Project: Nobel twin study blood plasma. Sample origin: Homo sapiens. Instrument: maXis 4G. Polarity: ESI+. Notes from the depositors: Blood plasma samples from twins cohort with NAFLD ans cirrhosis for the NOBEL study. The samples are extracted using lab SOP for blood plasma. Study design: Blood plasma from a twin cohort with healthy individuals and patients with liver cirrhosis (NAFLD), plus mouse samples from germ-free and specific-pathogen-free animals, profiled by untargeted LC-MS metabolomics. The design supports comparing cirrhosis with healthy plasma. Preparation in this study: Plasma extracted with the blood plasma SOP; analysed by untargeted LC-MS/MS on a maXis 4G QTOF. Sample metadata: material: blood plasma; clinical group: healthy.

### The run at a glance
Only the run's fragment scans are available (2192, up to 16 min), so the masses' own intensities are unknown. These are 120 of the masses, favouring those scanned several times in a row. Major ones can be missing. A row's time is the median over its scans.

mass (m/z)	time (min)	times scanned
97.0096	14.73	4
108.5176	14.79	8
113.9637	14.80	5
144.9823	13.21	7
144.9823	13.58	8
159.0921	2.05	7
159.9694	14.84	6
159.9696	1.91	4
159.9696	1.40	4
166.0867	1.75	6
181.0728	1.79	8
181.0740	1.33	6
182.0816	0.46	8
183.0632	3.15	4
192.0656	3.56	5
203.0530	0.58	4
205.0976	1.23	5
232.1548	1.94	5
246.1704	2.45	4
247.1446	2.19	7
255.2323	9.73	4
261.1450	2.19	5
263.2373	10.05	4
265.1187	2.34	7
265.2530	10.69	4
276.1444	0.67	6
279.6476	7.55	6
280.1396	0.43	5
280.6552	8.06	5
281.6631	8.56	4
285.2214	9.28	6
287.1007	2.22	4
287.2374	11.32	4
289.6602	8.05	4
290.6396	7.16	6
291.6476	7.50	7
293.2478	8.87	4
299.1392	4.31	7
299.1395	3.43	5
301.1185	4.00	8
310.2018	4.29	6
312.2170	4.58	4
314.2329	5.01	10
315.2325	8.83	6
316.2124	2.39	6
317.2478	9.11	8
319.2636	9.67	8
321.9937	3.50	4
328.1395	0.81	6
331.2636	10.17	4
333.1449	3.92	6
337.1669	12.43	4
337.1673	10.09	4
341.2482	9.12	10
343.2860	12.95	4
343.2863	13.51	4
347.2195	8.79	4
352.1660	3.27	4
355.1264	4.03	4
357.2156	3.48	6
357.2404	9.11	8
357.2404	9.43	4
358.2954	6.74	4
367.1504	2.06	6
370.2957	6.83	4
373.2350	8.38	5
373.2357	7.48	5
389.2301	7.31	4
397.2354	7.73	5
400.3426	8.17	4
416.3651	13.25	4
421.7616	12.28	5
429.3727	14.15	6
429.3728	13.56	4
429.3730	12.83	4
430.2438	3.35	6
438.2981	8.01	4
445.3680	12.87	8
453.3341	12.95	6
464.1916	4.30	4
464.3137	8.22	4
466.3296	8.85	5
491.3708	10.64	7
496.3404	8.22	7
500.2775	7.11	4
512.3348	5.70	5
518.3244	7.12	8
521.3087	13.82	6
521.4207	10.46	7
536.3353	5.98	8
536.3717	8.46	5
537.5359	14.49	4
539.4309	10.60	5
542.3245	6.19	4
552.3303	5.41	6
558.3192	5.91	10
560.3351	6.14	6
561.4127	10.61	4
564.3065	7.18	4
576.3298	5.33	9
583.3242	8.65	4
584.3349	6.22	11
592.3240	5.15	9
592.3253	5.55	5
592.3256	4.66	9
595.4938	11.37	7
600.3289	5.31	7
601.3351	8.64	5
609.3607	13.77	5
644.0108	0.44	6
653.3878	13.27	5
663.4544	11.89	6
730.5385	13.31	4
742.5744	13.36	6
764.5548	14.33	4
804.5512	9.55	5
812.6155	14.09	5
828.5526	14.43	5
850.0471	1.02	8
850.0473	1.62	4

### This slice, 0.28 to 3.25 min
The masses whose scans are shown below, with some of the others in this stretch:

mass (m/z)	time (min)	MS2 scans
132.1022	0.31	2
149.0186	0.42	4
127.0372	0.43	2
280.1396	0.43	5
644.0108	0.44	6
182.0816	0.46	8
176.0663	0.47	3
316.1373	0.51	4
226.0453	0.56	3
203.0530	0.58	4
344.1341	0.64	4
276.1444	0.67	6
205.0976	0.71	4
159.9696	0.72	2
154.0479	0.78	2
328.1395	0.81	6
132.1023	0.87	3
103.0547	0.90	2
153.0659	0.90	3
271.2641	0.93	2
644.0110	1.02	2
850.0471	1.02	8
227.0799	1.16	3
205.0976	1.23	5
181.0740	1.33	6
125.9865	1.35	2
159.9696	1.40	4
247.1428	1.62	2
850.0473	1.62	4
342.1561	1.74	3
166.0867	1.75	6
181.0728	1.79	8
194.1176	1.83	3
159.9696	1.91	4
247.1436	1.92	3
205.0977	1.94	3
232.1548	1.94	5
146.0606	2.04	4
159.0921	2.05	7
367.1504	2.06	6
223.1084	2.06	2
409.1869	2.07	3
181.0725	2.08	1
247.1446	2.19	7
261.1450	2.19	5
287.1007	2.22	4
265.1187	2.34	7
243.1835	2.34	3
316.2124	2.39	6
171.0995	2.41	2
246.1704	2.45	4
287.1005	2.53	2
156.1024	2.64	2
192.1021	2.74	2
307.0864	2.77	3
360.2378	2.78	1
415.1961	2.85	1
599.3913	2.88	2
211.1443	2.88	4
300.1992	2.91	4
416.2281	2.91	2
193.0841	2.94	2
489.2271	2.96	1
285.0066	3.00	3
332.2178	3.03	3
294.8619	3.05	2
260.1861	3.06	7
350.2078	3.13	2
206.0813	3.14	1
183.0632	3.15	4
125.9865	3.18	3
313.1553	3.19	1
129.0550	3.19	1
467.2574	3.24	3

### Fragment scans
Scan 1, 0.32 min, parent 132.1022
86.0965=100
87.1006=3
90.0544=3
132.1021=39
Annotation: Likely formula C6H13NO2 ([M+H]+, ion C6H14NO2+). Class: Carboxylic acids and derivatives.
Candidates for C6H13NO2 [M+H]+, with the chance of each:
- 2-(propylamino)propanoic acid, CCCNC(C)C(=O)O: 10%
- Leucine, CC(C)CC(N)C(=O)O: 9%
- something else: 81%
Peak formulas, by exact mass:
- 132.1021 precursor
- 86.0965 C5H12N+ (CH2O2 lost)

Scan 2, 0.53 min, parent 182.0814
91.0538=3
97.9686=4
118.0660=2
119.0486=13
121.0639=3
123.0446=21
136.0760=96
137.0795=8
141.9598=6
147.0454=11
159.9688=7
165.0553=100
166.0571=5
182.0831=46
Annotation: [M+H]+ of Tyrosine (C9H11NO3); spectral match. NC(Cc1ccc(O)cc1)C(=O)O Regioisomers cannot be ruled out by MS2. Class: Organic acids and derivatives / Carboxylic acids and derivatives.
Peak formulas, by exact mass:
- 182.0831 precursor
- 165.0553 C9H9O3+ (NH3 lost)
- 136.0760 C8H10NO+ (CH2O2 lost)
- 123.0446 C7H7O2+ (C2H5NO lost)
- 119.0486 C8H7O+ (CH5NO2 lost)
- 91.0538 C7H7+ (C2H5NO3 lost)

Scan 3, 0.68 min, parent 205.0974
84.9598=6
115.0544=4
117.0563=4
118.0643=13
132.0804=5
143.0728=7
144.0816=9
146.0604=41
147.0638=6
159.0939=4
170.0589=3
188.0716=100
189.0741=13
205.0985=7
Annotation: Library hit: Tryptophan; C11H12N2O2; [M+H]+; NC(Cc1c[nH]c2ccccc12)C(=O)O. The spectrum does not separate it from O=C(O)CNCc1c[nH]c2ccccc12. Class: Organoheterocyclic compounds > Indoles and derivatives.
Peak formulas, by exact mass:
- 205.0985 precursor
- 188.0716 C11H10NO2+ (NH3 lost)
- 146.0604 C9H8NO+ (C2H5NO lost)
- 144.0816 C10H10N+ (CH3NO2 lost)
- 132.0804 C9H10N+ (C2H3NO2 lost)
- 118.0643 C8H8N+ (C3H5NO2 lost)
- 115.0544 C9H7+ (C2H6N2O2 lost)

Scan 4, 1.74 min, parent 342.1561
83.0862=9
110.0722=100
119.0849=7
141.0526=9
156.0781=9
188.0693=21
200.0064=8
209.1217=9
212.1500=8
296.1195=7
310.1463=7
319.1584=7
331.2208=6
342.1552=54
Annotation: Composition C17H20N5O3+; not identified further.
Peak formulas, by exact mass:
- 342.1552 precursor
- 188.0693 C9H8N4O+•
- 119.0849 C9H11+
- 110.0722 C5H8N3+
- 83.0862 C6H11+

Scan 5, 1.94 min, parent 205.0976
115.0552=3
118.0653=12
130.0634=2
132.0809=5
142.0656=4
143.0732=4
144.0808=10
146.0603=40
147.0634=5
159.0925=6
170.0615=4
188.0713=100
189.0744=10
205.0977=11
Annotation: Putatively Tryptophan (C11H12N2O2, [M+H]+): NC(Cc1c[nH]c2ccccc12)C(=O)O The spectrum does not separate it from O=C(O)CNCc1c[nH]c2ccccc12.
Peak formulas, by exact mass:
- 205.0977 precursor
- 188.0713 C11H10NO2+ (NH3 lost)
- 159.0925 C10H11N2+ (CH2O2 lost)
- 146.0603 C9H8NO+ (C2H5NO lost)
- 144.0808 C10H10N+ (CH3NO2 lost)
- 142.0656 C10H8N+ (CH5NO2 lost)
- 132.0809 C9H10N+ (C2H3NO2 lost)
- 118.0653 C8H8N+ (C3H5NO2 lost)
- 115.0552 C9H7+ (C2H6N2O2 lost)

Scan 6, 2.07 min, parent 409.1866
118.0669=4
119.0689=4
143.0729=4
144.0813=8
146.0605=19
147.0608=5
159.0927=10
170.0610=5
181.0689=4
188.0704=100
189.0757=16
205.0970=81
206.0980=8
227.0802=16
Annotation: Composition C22H25N4O4+; not identified further. Class: Indoles and derivatives.
Peak formulas, by exact mass:
- 205.0970 C11H13N2O2+
- 188.0704 C11H10NO2+
- 170.0610 C11H8NO+
- 159.0927 C10H11N2+
- 146.0605 C9H8NO+
- 144.0813 C10H10N+

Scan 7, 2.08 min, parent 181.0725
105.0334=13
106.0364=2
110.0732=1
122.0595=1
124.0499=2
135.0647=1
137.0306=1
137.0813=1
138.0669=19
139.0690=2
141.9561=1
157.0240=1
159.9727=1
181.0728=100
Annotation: Likely formula C7H8N4O2 ([M+H]+, ion C7H9N4O2+). Class: Imidazopyrimidines.
Candidates for C7H8N4O2 [M+H]+, with the chance of each:
- Theobromine, Cn1cnc2c1c(=O)[nH]c(=O)n2C: 21%
- 1,9-dimethyl-5H-purine-2,6-dione, CN1C=NC2C(=O)N(C)C(=O)N=C21: 8%
- 3,9-dimethylpurine-2,6-dione, Cn1cnc2c(=O)[nH]c(=O)n(C)c21: 4%
- 1,7-dimethyl-9H-purine-6,8-dione, Cn1cnc2[nH]c(=O)n(C)c2c1=O: 3%
- something else: 64%
Peak formulas, by exact mass:
- 181.0728 precursor
- 138.0669 C6H8N3O+ (HNCO lost)
- 124.0499 C5H6N3O+ (C2H3NO lost)

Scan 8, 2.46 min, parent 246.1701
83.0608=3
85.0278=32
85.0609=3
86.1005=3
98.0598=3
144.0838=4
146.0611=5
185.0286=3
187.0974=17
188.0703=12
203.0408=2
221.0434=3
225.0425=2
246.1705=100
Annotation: Composition C12H24NO4+; not identified further.
Peak formulas, by exact mass:
- 246.1705 precursor
- 187.0974 C9H15O4+ (C3H9N lost)
- 98.0598 C5H8NO+ (C7H16O3 lost)
- 85.0278 C4H5O2+ (C8H19NO2 lost)

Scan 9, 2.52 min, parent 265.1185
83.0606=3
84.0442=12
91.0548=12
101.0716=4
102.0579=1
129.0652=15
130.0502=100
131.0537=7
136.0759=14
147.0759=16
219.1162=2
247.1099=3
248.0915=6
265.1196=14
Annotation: C13H16N2O4, seen as [M+H]+. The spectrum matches Phenylacetylglutamine, NC(=O)CCC(NC(=O)Cc1ccccc1)C(=O)O (MSI level 2). (Organic acids and derivatives / Carboxylic acids and derivatives).
Peak formulas, by exact mass:
- 265.1196 precursor
- 248.0915 C13H14NO4+ (NH3 lost)
- 147.0759 C5H11N2O3+ (C8H6O lost)
- 136.0759 C8H10NO+ (C5H7NO3 lost)
- 130.0502 C5H8NO3+ (C8H9NO lost)
- 129.0652 C5H9N2O2+ (C8H8O2 lost)
- 101.0716 C4H9N2O+ (C9H8O3 lost)
- 91.0548 C7H7+ benzyl/tropylium
- 84.0442 C4H6NO+ (C9H11NO3 lost)
- 83.0606 C4H7N2+ (C9H10O4 lost)

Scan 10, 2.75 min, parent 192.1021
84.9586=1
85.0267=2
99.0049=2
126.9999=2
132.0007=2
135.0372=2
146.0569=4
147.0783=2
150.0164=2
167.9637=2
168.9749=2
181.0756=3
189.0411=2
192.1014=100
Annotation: Best ion formula, uncertain: C11H14NO2+.

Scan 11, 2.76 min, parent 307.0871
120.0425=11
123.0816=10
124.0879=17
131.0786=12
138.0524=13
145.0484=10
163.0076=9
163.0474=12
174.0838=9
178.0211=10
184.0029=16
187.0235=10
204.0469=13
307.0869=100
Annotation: Best ion formula, uncertain: C13H15N4O3S+. This scan alone may not settle the call.

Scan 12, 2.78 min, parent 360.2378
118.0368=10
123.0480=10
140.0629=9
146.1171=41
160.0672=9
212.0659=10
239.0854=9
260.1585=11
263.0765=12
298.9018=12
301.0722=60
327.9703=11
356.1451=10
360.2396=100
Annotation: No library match. No confident formula.

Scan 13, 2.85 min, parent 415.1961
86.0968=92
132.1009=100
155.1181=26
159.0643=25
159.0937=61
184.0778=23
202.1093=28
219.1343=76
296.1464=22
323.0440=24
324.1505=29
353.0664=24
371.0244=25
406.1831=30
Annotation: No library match. No confident formula. By mass alone: 155.1181 C8H15N2O+, 86.0968 C5H12N+.

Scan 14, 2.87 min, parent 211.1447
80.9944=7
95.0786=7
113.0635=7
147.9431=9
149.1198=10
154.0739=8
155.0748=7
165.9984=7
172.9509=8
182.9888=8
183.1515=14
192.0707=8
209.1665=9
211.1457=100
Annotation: Best ion formula, uncertain: C11H19N2O2+. This scan alone may not settle the call.

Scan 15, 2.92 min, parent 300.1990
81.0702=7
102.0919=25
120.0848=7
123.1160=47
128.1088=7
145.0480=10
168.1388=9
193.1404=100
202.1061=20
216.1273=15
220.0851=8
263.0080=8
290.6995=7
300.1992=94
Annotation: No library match. No confident formula. By mass alone: 168.1388 C10H18NO+, 102.0919 C5H12NO+, 81.0702 C6H9+.

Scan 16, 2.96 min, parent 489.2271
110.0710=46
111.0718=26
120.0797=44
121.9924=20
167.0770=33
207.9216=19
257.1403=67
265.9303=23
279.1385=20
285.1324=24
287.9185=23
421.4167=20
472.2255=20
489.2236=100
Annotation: Best ion formula, uncertain: C26H29N6O4+. This scan alone may not settle the call.

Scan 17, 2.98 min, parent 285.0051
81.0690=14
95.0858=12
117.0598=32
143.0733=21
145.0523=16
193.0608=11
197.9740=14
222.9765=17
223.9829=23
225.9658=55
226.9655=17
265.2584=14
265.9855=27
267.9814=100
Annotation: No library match. No confident formula.

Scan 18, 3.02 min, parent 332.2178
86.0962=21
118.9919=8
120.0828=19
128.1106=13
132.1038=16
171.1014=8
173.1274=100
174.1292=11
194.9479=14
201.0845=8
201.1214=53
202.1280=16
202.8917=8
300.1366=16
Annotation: Composition C15H30N3O5+; not identified further. This scan alone may not settle the call.

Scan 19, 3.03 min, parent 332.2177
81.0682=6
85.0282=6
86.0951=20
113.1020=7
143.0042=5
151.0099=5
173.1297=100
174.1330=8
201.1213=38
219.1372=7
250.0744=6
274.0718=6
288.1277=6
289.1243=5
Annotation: Likely formula C15H29N3O5 ([M+H]+, ion C15H30N3O5+). This scan alone may not settle the call.
Candidates for C15H29N3O5 [M+H]+, with the chance of each:
- Ser-Ile-Ile, CCC(C)C(NC(=O)C(NC(=O)C(N)CO)C(C)CC)C(=O)O: 16%
- Ser-Leu-Leu, CC(C)CC(NC(=O)C(CC(C)C)NC(=O)C(N)CO)C(=O)O: 14%
- Ser-Ile-Leu, CCC(C)C(NC(=O)C(N)CO)C(=O)NC(CC(C)C)C(=O)O: 7%
- Thr-Val-Leu, CC(C)CC(NC(=O)C(NC(=O)C(N)C(C)O)C(C)C)C(=O)O: 6%
- Ser-Leu-Ile, CCC(C)C(NC(=O)C(CC(C)C)NC(=O)C(N)CO)C(=O)O: 6%
- something else: 51%
Peak formulas, by exact mass:
- 173.1297 C8H17N2O2+ (C7H13NO3 lost)
- 85.0282 C4H5O2+

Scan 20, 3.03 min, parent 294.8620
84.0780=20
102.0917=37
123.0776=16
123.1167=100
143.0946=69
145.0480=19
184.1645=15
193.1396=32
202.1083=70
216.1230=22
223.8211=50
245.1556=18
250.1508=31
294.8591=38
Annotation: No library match. No confident formula.

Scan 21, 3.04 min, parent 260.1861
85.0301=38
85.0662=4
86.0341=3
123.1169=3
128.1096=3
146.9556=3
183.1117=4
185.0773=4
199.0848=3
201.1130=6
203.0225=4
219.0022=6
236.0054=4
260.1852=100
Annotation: Best ion formula, uncertain: C13H26NO4+.

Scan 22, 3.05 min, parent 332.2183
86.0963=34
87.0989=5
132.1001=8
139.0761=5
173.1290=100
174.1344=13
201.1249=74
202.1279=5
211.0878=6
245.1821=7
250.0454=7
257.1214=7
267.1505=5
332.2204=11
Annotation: Likely formula C15H29N3O5 ([M+H]+, ion C15H30N3O5+). This scan alone may not settle the call.
Candidates for C15H29N3O5 [M+H]+, with the chance of each:
- Ser-Ile-Ile, CCC(C)C(NC(=O)C(NC(=O)C(N)CO)C(C)CC)C(=O)O: 16%
- Ser-Leu-Leu, CC(C)CC(NC(=O)C(CC(C)C)NC(=O)C(N)CO)C(=O)O: 14%
- Ser-Ile-Leu, CCC(C)C(NC(=O)C(N)CO)C(=O)NC(CC(C)C)C(=O)O: 7%
- Thr-Val-Leu, CC(C)CC(NC(=O)C(NC(=O)C(N)C(C)O)C(C)C)C(=O)O: 6%
- Ser-Leu-Ile, CCC(C)C(NC(=O)C(CC(C)C)NC(=O)C(N)CO)C(=O)O: 6%
- something else: 51%
Peak formulas, by exact mass:
- 332.2204 precursor
- 173.1290 C8H17N2O2+ (C7H13NO3 lost)
- 139.0761 C8H11O2+ (C7H19N3O3 lost)
- 86.0963 C5H12N+

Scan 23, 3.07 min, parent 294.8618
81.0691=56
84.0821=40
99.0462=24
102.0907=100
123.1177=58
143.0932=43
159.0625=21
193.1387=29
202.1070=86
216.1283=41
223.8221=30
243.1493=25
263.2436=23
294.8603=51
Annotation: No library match. No confident formula.

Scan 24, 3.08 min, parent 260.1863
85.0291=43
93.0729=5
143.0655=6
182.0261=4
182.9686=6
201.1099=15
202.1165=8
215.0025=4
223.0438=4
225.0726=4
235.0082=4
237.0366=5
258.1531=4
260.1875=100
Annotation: Best ion formula, uncertain: C13H26NO4+.

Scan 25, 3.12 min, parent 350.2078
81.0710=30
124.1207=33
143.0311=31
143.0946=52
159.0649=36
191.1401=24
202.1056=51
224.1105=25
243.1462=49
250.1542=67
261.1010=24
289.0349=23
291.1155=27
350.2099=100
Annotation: Best ion formula, uncertain: C18H28N3O4+. This scan alone may not settle the call.

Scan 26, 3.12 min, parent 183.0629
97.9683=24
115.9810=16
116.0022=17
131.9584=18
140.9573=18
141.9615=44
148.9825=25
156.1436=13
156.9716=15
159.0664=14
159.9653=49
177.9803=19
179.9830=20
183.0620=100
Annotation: Likely inorganic or metal-containing ion. This scan alone may not settle the call.

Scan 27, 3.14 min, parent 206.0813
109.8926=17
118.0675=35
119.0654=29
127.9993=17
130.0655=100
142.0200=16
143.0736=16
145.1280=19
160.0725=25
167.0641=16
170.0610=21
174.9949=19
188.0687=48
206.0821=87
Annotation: [M+H]+ of C11H11NO3; best candidate, uncertain: Indolelactic acid, O=C(O)C(O)Cc1c[nH]c2ccccc12. Much of the strong signal is not assigned to this ion.

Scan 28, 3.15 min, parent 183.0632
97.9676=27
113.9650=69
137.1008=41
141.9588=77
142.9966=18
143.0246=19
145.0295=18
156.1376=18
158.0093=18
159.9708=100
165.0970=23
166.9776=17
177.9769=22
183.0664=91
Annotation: Likely inorganic or metal-containing ion. This scan alone may not settle the call.

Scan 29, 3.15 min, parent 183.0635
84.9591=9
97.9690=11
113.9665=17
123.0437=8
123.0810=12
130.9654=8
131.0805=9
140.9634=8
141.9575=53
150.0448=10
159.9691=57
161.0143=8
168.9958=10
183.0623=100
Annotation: Likely inorganic or metal-containing ion. This scan alone may not settle the call.

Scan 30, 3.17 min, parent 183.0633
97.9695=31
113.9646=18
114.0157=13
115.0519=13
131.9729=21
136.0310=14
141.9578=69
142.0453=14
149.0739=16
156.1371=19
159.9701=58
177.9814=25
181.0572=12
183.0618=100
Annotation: Likely inorganic or metal-containing ion. This scan alone may not settle the call.

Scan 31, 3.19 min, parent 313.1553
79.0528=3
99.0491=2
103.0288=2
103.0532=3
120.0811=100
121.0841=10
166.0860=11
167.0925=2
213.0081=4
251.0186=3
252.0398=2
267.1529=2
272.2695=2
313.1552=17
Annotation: [M+H]+ of C18H20N2O3; a weak lead is Phe-Phe, NC(Cc1ccccc1)C(=O)NC(Cc1ccccc1)C(=O)O or something close to it. This scan alone may not settle the call.
Peak formulas, by exact mass:
- 313.1552 precursor
- 166.0860 C9H12NO2+ (C9H9NO lost)
- 120.0811 C8H10N+ (C10H11NO3 lost)

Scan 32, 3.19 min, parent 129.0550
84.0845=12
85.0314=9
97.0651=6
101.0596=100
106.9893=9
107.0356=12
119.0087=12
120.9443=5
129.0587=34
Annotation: Likely formula C6H8O3 ([M+H]+, ion C6H9O3+).
Candidates for C6H8O3 [M+H]+, with the chance of each:
- Furaneol, CC1=C(O)C(=O)C(C)O1: 30%
- something else: 70%
Peak formulas, by exact mass:
- 101.0596 C5H9O2+ (CO lost)

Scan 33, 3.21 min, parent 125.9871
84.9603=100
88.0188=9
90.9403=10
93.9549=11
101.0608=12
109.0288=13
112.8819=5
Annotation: Best ion formula, uncertain: C3H6Cl2N+. This scan alone may not settle the call.
Peak formulas, by exact mass:
- 84.9603 CH3Cl2+ (C2H3N lost)

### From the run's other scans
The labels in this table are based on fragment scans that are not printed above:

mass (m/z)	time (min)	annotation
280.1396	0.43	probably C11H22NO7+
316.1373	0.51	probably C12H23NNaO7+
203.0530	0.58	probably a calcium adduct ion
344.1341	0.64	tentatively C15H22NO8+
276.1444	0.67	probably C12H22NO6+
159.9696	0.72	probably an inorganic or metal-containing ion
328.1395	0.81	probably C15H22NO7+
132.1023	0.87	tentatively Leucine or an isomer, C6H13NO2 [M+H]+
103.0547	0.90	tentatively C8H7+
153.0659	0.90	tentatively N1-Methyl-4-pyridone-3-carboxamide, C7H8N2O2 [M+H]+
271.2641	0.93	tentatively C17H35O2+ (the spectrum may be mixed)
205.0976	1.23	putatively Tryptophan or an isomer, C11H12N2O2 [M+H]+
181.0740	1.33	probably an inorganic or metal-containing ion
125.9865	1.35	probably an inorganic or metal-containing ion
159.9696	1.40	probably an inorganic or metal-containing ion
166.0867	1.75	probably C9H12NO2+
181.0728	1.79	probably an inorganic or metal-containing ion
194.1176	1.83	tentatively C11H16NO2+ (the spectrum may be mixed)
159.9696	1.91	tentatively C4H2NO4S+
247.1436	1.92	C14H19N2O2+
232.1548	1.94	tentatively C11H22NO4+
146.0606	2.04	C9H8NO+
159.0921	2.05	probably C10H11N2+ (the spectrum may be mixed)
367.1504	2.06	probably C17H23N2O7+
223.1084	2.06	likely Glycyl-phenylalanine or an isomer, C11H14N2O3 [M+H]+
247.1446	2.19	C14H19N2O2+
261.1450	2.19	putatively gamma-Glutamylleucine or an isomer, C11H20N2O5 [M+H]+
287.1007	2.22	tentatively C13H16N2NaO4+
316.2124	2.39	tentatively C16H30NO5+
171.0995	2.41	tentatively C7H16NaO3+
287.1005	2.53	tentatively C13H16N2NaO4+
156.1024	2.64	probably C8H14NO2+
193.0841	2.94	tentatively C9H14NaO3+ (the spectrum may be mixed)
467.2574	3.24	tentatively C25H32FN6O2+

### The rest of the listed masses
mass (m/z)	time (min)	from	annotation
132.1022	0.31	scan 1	probably C6H13NO2 [M+H]+
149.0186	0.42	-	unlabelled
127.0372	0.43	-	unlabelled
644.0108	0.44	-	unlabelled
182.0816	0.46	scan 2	putatively Tyrosine, C9H11NO3 [M+H]+
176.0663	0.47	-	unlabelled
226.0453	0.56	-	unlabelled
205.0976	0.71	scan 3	putatively Tryptophan or an isomer, C11H12N2O2 [M+H]+
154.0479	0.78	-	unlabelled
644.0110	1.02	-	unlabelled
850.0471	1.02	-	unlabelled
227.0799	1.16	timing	probably [M+Na]+ of the molecule that gives 205.0976 (putatively Tryptophan or an isomer)
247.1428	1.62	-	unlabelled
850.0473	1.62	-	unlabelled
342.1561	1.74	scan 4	C17H20N5O3+
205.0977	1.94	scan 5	putatively Tryptophan or an isomer, C11H12N2O2 [M+H]+
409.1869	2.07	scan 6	C22H25N4O4+
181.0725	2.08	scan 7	probably C7H8N4O2 [M+H]+
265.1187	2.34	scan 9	putatively Phenylacetylglutamine, C13H16N2O4 [M+H]+
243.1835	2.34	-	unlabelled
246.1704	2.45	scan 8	C12H24NO4+
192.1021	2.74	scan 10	tentatively C11H14NO2+
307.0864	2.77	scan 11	tentatively C13H15N4O3S+
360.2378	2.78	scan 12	unlabelled
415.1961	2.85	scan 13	unlabelled
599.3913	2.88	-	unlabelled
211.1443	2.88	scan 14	tentatively C11H19N2O2+
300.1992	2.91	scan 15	unlabelled
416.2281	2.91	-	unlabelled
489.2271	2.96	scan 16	tentatively C26H29N6O4+
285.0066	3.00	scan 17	unlabelled
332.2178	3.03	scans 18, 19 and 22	probably C15H29N3O5 [M+H]+
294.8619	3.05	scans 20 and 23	unlabelled
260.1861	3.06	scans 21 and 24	tentatively C13H26NO4+
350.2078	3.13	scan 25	tentatively C18H28N3O4+
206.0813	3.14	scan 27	tentatively Indolelactic acid, C11H11NO3 [M+H]+ (the spectrum may be mixed)
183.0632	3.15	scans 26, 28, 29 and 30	probably an inorganic or metal-containing ion
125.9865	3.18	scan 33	tentatively C3H6Cl2N+
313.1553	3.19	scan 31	tentatively Phe-Phe or an isomer, C18H20N2O3 [M+H]+
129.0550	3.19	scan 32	probably C6H8O3 [M+H]+

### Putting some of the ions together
- At 1.23 min, 2 masses probably come from one molecule, putatively Tryptophan or an isomer (C11H12N2O2): 205.0976 [M+H]+ and 227.0799 [M+Na]+.